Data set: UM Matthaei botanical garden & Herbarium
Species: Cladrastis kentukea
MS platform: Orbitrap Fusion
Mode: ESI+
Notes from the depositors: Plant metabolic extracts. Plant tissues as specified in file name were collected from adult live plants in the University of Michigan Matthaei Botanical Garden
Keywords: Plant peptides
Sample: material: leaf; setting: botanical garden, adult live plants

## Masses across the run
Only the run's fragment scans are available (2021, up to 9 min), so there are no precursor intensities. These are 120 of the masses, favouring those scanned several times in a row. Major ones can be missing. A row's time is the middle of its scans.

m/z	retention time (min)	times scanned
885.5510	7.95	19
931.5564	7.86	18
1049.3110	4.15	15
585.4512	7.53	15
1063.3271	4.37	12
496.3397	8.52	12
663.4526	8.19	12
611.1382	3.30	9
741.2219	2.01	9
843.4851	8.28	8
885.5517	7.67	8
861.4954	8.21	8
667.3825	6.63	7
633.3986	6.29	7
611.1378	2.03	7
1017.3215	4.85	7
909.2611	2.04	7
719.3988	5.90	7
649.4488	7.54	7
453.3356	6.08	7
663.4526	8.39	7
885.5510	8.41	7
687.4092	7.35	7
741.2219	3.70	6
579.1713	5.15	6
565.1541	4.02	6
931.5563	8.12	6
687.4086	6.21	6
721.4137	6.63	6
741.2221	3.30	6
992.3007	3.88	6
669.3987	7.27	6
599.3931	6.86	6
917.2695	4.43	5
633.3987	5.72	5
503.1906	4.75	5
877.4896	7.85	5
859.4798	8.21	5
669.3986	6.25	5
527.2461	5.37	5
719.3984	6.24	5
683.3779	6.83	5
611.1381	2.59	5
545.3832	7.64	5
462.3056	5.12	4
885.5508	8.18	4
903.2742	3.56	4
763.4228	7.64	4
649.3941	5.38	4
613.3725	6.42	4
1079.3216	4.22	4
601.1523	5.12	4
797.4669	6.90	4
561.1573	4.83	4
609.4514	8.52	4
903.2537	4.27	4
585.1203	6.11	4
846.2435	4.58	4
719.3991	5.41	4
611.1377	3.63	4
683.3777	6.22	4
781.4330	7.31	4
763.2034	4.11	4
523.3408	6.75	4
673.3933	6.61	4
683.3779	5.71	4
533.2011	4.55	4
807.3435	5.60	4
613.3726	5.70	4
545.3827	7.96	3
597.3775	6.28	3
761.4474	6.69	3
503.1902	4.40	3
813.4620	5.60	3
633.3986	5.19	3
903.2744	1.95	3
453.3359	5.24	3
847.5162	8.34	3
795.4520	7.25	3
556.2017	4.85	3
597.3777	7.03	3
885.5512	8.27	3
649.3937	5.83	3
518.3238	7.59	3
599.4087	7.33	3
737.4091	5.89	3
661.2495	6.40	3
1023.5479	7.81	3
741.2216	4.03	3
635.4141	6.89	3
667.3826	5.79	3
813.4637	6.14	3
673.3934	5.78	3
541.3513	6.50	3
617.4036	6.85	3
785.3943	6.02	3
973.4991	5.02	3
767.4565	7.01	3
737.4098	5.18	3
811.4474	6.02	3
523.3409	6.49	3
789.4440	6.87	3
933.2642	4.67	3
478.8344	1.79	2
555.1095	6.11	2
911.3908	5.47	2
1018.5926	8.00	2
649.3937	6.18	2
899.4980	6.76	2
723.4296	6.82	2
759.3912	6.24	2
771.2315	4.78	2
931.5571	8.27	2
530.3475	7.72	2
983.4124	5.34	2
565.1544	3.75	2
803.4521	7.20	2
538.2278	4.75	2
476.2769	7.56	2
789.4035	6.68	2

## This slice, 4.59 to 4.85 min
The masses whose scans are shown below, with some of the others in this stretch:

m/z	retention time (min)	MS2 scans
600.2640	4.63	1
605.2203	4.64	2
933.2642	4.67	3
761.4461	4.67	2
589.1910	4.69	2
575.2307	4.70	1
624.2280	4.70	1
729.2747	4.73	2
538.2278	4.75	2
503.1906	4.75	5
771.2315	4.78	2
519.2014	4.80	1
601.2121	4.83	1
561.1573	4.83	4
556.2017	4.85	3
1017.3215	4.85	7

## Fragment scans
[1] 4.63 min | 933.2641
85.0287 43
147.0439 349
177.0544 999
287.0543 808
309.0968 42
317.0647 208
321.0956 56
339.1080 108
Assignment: The ion is C43H49O23+. Class: Flavonoids.
Peak formulas, by exact mass:
- m/z 85.0287 C4H5O2+
- m/z 147.0439 C9H7O2+
- m/z 177.0544 C10H9O3+
- m/z 287.0543 C15H11O6+
- m/z 309.0968 C15H17O7+
- m/z 317.0647 C16H13O7+
- m/z 321.0956 C16H17O7+
- m/z 339.1080 C16H19O8+

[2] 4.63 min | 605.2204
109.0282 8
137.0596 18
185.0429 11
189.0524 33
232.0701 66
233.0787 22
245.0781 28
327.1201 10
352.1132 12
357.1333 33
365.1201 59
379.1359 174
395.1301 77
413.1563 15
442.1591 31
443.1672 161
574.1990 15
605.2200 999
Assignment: Likely formula C28H38O13 ([M+Na]+, ion C28H38NaO13+).
Peak formulas, by exact mass:
- m/z 109.0282 C6H5O2+
- m/z 137.0596 C8H9O2+
- m/z 185.0429 C6H10NaO5+
- m/z 189.0524 C9H10NaO3+
- m/z 232.0701 C11H13NaO4+•
- m/z 233.0787 C11H14NaO4+
- m/z 245.0781 C12H14NaO4+
- m/z 327.1201 C17H20NaO5+
- m/z 357.1333 C20H21O6+
- m/z 365.1201 C16H22NaO8+
- m/z 379.1359 C17H24NaO8+
- m/z 395.1301 C17H24NaO9+
- m/z 413.1563 C21H26NaO7+
- m/z 442.1591 C22H27NaO8+•
- m/z 443.1672 C22H28NaO8+
- m/z 605.2200 C28H38NaO13+ (precursor)
Ranked candidates for C28H38O13 [M+Na]+:
- COc1cc(C=CCO)cc(OC)c1OC(CO)Cc1cc(OC)c(OC2OC(CO)C(O)C(O)C2O)c(OC)c1 (in silico) (0.16)
- COc1cc(C=CCO)cc(OC)c1OC(C)C(O)c1cc(OC)c(OC2OC(CO)C(O)C(O)C2O)c(OC)c1 (0.07)
- none of these (0.77)

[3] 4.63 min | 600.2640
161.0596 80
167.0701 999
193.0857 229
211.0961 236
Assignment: Elutes with scan 2, and the two masses fit one molecule, C28H38O13, as [M+Na]+ there and [M+NH4]+ here. So this ion is probably C28H42NO13+.
Peak formulas, by exact mass:
- m/z 161.0596 C10H9O2+
- m/z 167.0701 C9H11O3+
- m/z 193.0857 C11H13O3+
- m/z 211.0961 C11H15O4+
Ranked candidates for C28H38O13 [M+NH4]+:
- COc1cc(C=CCO)cc(OC)c1OC(CO)Cc1cc(OC)c(OC2OC(CO)C(O)C(O)C2O)c(OC)c1 (in silico) (0.07)
- COc1cc(CC(COC2OC(CO)C(O)C(O)C2O)Oc2c(OC)cc(C=CCO)cc2OC)cc(OC)c1O (in silico) (0.04)
- none of these (0.89)

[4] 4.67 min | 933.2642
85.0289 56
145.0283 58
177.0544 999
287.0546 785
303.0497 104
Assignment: The ion is C43H49O23+. Class: Flavonoids.
Peak formulas, by exact mass:
- m/z 85.0289 C4H5O2+
- m/z 145.0283 C9H5O2+
- m/z 177.0544 C10H9O3+
- m/z 287.0546 C15H11O6+
- m/z 303.0497 C15H11O7+

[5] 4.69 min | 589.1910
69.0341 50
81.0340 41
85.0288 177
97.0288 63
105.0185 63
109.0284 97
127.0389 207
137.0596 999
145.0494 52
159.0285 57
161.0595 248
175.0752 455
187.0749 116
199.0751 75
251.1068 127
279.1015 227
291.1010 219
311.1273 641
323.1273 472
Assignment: The ion is C29H33O13+.
Peak formulas, by exact mass:
- m/z 69.0341 C4H5O+
- m/z 81.0340 C5H5O+
- m/z 85.0288 C4H5O2+
- m/z 97.0288 C5H5O2+
- m/z 105.0185 C3H5O4+
- m/z 109.0284 C6H5O2+
- m/z 127.0389 C6H7O3+
- m/z 137.0596 C8H9O2+
- m/z 145.0494 C6H9O4+
- m/z 159.0285 C6H7O5+
- m/z 161.0595 C10H9O2+
- m/z 175.0752 C11H11O2+
- m/z 187.0749 C12H11O2+
- m/z 199.0751 C13H11O2+
- m/z 251.1068 C17H15O2+
- m/z 279.1015 C18H15O3+
- m/z 291.1010 C19H15O3+
- m/z 311.1273 C19H19O4+
- m/z 323.1273 C20H19O4+

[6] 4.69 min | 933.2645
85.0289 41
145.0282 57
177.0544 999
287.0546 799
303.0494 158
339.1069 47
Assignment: The ion is C43H49O23+. Class: Flavonoids.
Peak formulas, by exact mass:
- m/z 85.0289 C4H5O2+
- m/z 145.0282 C9H5O2+
- m/z 177.0544 C10H9O3+
- m/z 287.0546 C15H11O6+
- m/z 303.0494 C15H11O7+
- m/z 339.1069 C16H19O8+

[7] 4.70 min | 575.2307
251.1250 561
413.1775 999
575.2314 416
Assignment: Likely formula C24H40O14 ([M+Na]+, ion C24H40NaO14+). Class: Fatty Acyls.
Peak formulas, by exact mass:
- m/z 251.1250 C12H20NaO4+
- m/z 413.1775 C18H30NaO9+
- m/z 575.2314 C24H40NaO14+ (precursor)

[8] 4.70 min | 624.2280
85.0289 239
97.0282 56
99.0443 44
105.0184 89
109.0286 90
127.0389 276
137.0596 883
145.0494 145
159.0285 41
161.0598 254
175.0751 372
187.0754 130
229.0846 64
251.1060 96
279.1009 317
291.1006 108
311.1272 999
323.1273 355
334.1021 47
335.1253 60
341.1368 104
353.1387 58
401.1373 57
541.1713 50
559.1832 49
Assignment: Likely formula C29H34O14 ([M+NH4]+, ion C29H38NO14+). Class: 2-arylbenzofuran flavonoids.
Peak formulas, by exact mass:
- m/z 85.0289 C4H5O2+
- m/z 97.0282 C5H5O2+
- m/z 99.0443 C5H7O2+
- m/z 105.0184 C3H5O4+
- m/z 109.0286 C6H5O2+
- m/z 127.0389 C6H7O3+
- m/z 137.0596 C8H9O2+
- m/z 145.0494 C6H9O4+
- m/z 159.0285 C6H7O5+
- m/z 161.0598 C10H9O2+
- m/z 175.0751 C11H11O2+
- m/z 187.0754 C12H11O2+
- m/z 251.1060 C17H15O2+
- m/z 279.1009 C18H15O3+
- m/z 291.1006 C19H15O3+
- m/z 311.1272 C19H19O4+
- m/z 323.1273 C20H19O4+
- m/z 341.1368 C20H21O5+
- m/z 353.1387 C21H21O5+
- m/z 541.1713 C28H29O11+
- m/z 559.1832 C28H31O12+

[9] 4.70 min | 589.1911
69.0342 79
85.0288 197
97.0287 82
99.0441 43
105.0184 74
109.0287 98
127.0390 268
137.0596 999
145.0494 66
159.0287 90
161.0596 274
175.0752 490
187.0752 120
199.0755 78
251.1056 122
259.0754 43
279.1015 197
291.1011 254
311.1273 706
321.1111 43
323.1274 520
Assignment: Elutes with scan 8, and the two masses fit one molecule, C29H34O14, as [M+NH4]+ there and [M+H-H2O]+ here. That would make the ion C29H33O13+.
Peak formulas, by exact mass:
- m/z 69.0342 C4H5O+
- m/z 85.0288 C4H5O2+
- m/z 97.0287 C5H5O2+
- m/z 99.0441 C5H7O2+
- m/z 105.0184 C3H5O4+
- m/z 109.0287 C6H5O2+
- m/z 127.0390 C6H7O3+
- m/z 137.0596 C8H9O2+
- m/z 145.0494 C6H9O4+
- m/z 159.0287 C6H7O5+
- m/z 161.0596 C10H9O2+
- m/z 175.0752 C11H11O2+
- m/z 187.0752 C12H11O2+
- m/z 199.0755 C13H11O2+
- m/z 251.1056 C17H15O2+
- m/z 259.0754 C18H11O2+
- m/z 279.1015 C18H15O3+
- m/z 291.1011 C19H15O3+
- m/z 311.1273 C19H19O4+
- m/z 321.1111 C20H17O4+
- m/z 323.1274 C20H19O4+

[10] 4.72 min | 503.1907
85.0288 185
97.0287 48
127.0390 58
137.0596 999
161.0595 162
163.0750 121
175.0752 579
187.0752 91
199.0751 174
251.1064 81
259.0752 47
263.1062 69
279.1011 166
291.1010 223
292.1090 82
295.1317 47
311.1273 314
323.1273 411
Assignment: The ion is C26H31O10+.
Peak formulas, by exact mass:
- m/z 85.0288 C4H5O2+
- m/z 97.0287 C5H5O2+
- m/z 127.0390 C6H7O3+
- m/z 137.0596 C8H9O2+
- m/z 161.0595 C10H9O2+
- m/z 163.0750 C10H11O2+
- m/z 175.0752 C11H11O2+
- m/z 187.0752 C12H11O2+
- m/z 199.0751 C13H11O2+
- m/z 251.1064 C17H15O2+
- m/z 259.0752 C18H11O2+
- m/z 263.1062 C18H15O2+
- m/z 279.1011 C18H15O3+
- m/z 291.1010 C19H15O3+
- m/z 295.1317 C19H19O3+
- m/z 311.1273 C19H19O4+
- m/z 323.1273 C20H19O4+

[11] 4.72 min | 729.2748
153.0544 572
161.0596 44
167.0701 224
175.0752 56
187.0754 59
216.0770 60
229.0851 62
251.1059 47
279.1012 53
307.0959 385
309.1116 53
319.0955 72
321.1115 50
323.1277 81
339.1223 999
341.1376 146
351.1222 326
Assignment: The ion is C37H45O15+.
Peak formulas, by exact mass:
- m/z 153.0544 C8H9O3+
- m/z 161.0596 C10H9O2+
- m/z 167.0701 C9H11O3+
- m/z 175.0752 C11H11O2+
- m/z 187.0754 C12H11O2+
- m/z 229.0851 C14H13O3+
- m/z 251.1059 C17H15O2+
- m/z 279.1012 C18H15O3+
- m/z 307.0959 C19H15O4+
- m/z 309.1116 C19H17O4+
- m/z 319.0955 C20H15O4+
- m/z 321.1115 C20H17O4+
- m/z 323.1277 C20H19O4+
- m/z 339.1223 C20H19O5+
- m/z 341.1376 C20H21O5+
- m/z 351.1222 C21H19O5+

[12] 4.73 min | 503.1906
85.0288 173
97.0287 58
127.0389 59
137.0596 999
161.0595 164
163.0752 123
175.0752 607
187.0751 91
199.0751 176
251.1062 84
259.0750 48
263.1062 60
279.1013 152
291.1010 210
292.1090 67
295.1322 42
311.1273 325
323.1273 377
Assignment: The ion is C26H31O10+.
Peak formulas, by exact mass:
- m/z 85.0288 C4H5O2+
- m/z 97.0287 C5H5O2+
- m/z 127.0389 C6H7O3+
- m/z 137.0596 C8H9O2+
- m/z 161.0595 C10H9O2+
- m/z 163.0752 C10H11O2+
- m/z 175.0752 C11H11O2+
- m/z 187.0751 C12H11O2+
- m/z 199.0751 C13H11O2+
- m/z 251.1062 C17H15O2+
- m/z 259.0750 C18H11O2+
- m/z 263.1062 C18H15O2+
- m/z 279.1013 C18H15O3+
- m/z 291.1010 C19H15O3+
- m/z 295.1322 C19H19O3+
- m/z 311.1273 C19H19O4+
- m/z 323.1273 C20H19O4+

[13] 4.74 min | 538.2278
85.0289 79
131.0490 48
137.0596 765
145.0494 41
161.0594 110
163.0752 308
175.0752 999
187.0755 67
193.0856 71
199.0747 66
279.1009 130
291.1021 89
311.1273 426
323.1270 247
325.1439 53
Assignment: [M+NH4]+ of C26H32O11; a weak lead is COc1cc(C2Oc3c(OC)cc(C=CCO)cc3C2COC2OC(CO)C(O)C(O)C2O)ccc1O or something close to it. Class: 2-arylbenzofuran flavonoids.
Peak formulas, by exact mass:
- m/z 85.0289 C4H5O2+
- m/z 131.0490 C9H7O+
- m/z 137.0596 C8H9O2+
- m/z 145.0494 C6H9O4+
- m/z 161.0594 C10H9O2+
- m/z 163.0752 C10H11O2+
- m/z 175.0752 C11H11O2+
- m/z 187.0755 C12H11O2+
- m/z 193.0856 C11H13O3+
- m/z 199.0747 C13H11O2+
- m/z 279.1009 C18H15O3+
- m/z 291.1021 C19H15O3+
- m/z 311.1273 C19H19O4+
- m/z 325.1439 C20H21O4+

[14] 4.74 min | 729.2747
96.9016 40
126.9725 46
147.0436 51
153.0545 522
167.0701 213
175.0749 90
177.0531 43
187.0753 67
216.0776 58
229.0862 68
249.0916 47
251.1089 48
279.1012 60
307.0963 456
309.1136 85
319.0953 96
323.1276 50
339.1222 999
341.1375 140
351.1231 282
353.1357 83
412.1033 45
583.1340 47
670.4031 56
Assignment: The ion is C37H45O15+.
Peak formulas, by exact mass:
- m/z 147.0436 C9H7O2+
- m/z 153.0545 C8H9O3+
- m/z 167.0701 C9H11O3+
- m/z 175.0749 C11H11O2+
- m/z 187.0753 C12H11O2+
- m/z 229.0862 C14H13O3+
- m/z 249.0916 C17H13O2+
- m/z 279.1012 C18H15O3+
- m/z 307.0963 C19H15O4+
- m/z 319.0953 C20H15O4+
- m/z 323.1276 C20H19O4+
- m/z 339.1222 C20H19O5+
- m/z 341.1375 C20H21O5+
- m/z 351.1231 C21H19O5+

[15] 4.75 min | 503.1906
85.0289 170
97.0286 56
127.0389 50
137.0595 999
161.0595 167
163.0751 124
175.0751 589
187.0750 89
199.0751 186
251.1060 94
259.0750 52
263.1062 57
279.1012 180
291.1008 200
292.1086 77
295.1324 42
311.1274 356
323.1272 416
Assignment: Comes out with scan 13, and the two masses fit one molecule, C26H32O11, as [M+NH4]+ there and [M+H-H2O]+ here. The ion is then C26H31O10+.
Peak formulas, by exact mass:
- m/z 85.0289 C4H5O2+
- m/z 97.0286 C5H5O2+
- m/z 127.0389 C6H7O3+
- m/z 137.0595 C8H9O2+
- m/z 161.0595 C10H9O2+
- m/z 163.0751 C10H11O2+
- m/z 175.0751 C11H11O2+
- m/z 187.0750 C12H11O2+
- m/z 199.0751 C13H11O2+
- m/z 251.1060 C17H15O2+
- m/z 259.0750 C18H11O2+
- m/z 263.1062 C18H15O2+
- m/z 279.1012 C18H15O3+
- m/z 291.1008 C19H15O3+
- m/z 295.1324 C19H19O3+
- m/z 311.1274 C19H19O4+
- m/z 323.1272 C20H19O4+

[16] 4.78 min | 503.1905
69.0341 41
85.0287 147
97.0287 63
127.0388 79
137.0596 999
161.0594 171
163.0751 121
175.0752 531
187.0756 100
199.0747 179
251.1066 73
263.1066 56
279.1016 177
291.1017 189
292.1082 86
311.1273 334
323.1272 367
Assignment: Elutes with scan 13, and together they fit one molecule, C26H32O11, as [M+NH4]+ there and [M+H-H2O]+ here. The ion is then C26H31O10+.
Peak formulas, by exact mass:
- m/z 69.0341 C4H5O+
- m/z 85.0287 C4H5O2+
- m/z 97.0287 C5H5O2+
- m/z 127.0388 C6H7O3+
- m/z 137.0596 C8H9O2+
- m/z 161.0594 C10H9O2+
- m/z 163.0751 C10H11O2+
- m/z 175.0752 C11H11O2+
- m/z 187.0756 C12H11O2+
- m/z 199.0747 C13H11O2+
- m/z 251.1066 C17H15O2+
- m/z 263.1066 C18H15O2+
- m/z 279.1016 C18H15O3+
- m/z 291.1017 C19H15O3+
- m/z 311.1273 C19H19O4+
- m/z 323.1272 C20H19O4+

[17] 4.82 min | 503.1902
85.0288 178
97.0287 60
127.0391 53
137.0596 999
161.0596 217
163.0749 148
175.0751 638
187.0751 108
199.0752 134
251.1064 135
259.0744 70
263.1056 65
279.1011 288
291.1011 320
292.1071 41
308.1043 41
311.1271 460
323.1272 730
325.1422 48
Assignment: Elutes with scan 13, and the two masses fit one molecule, C26H32O11, as [M+NH4]+ there and [M+H-H2O]+ here. That would make the ion C26H31O10+.
Peak formulas, by exact mass:
- m/z 85.0288 C4H5O2+
- m/z 97.0287 C5H5O2+
- m/z 127.0391 C6H7O3+
- m/z 137.0596 C8H9O2+
- m/z 161.0596 C10H9O2+
- m/z 163.0749 C10H11O2+
- m/z 175.0751 C11H11O2+
- m/z 187.0751 C12H11O2+
- m/z 199.0752 C13H11O2+
- m/z 251.1064 C17H15O2+
- m/z 259.0744 C18H11O2+
- m/z 263.1056 C18H15O2+
- m/z 279.1011 C18H15O3+
- m/z 291.1011 C19H15O3+
- m/z 311.1271 C19H19O4+
- m/z 323.1272 C20H19O4+
- m/z 325.1422 C20H21O4+

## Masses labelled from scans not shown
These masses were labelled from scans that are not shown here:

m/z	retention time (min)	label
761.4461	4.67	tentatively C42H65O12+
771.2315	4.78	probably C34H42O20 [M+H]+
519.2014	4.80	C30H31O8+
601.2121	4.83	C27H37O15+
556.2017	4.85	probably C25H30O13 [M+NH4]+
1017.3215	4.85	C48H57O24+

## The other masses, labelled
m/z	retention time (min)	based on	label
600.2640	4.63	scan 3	probably C28H38O13 [M+NH4]+
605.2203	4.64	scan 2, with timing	probably [M+Na]+ of the molecule that gives 600.2640 (C28H38O13)
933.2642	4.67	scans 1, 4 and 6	C43H49O23+
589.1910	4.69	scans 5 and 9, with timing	probably [M+H-H2O]+ of the molecule that gives 624.2280 (C29H34O14)
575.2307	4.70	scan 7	probably C24H40O14 [M+Na]+
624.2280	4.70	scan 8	probably C29H34O14 [M+NH4]+
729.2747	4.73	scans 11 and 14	C37H45O15+
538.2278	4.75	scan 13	tentatively COc1cc(C2Oc3c(OC)cc(C=CCO)cc3C2COC2OC(CO)C(O)C(O)C2O)ccc1O or an isomer, C26H32O11 [M+NH4]+
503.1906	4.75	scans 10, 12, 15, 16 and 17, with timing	probably [M+H-H2O]+ of the molecule that gives 538.2278 (C26H32O11)
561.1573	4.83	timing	probably [M+Na]+ of the molecule that gives 556.2017 (C25H30O13)

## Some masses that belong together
- At 4.63 min, 2 masses probably come from one molecule, C28H38O13: 600.2640 [M+NH4]+ and 605.2203 [M+Na]+.
- At 4.70 min, 2 masses probably come from one molecule, C29H34O14: 624.2280 [M+NH4]+ and 589.1910 [M+H-H2O]+.
- At 4.75 min, 2 masses probably come from one molecule, tentatively COc1cc(C2Oc3c(OC)cc(C=CCO)cc3C2COC2OC(CO)C(O)C(O)C2O)ccc1O or an isomer (C26H32O11): 538.2278 [M+NH4]+ and 503.1906 [M+H-H2O]+.
- At 4.85 min, 2 masses probably come from one molecule, C25H30O13: 556.2017 [M+NH4]+ and 561.1573 [M+Na]+.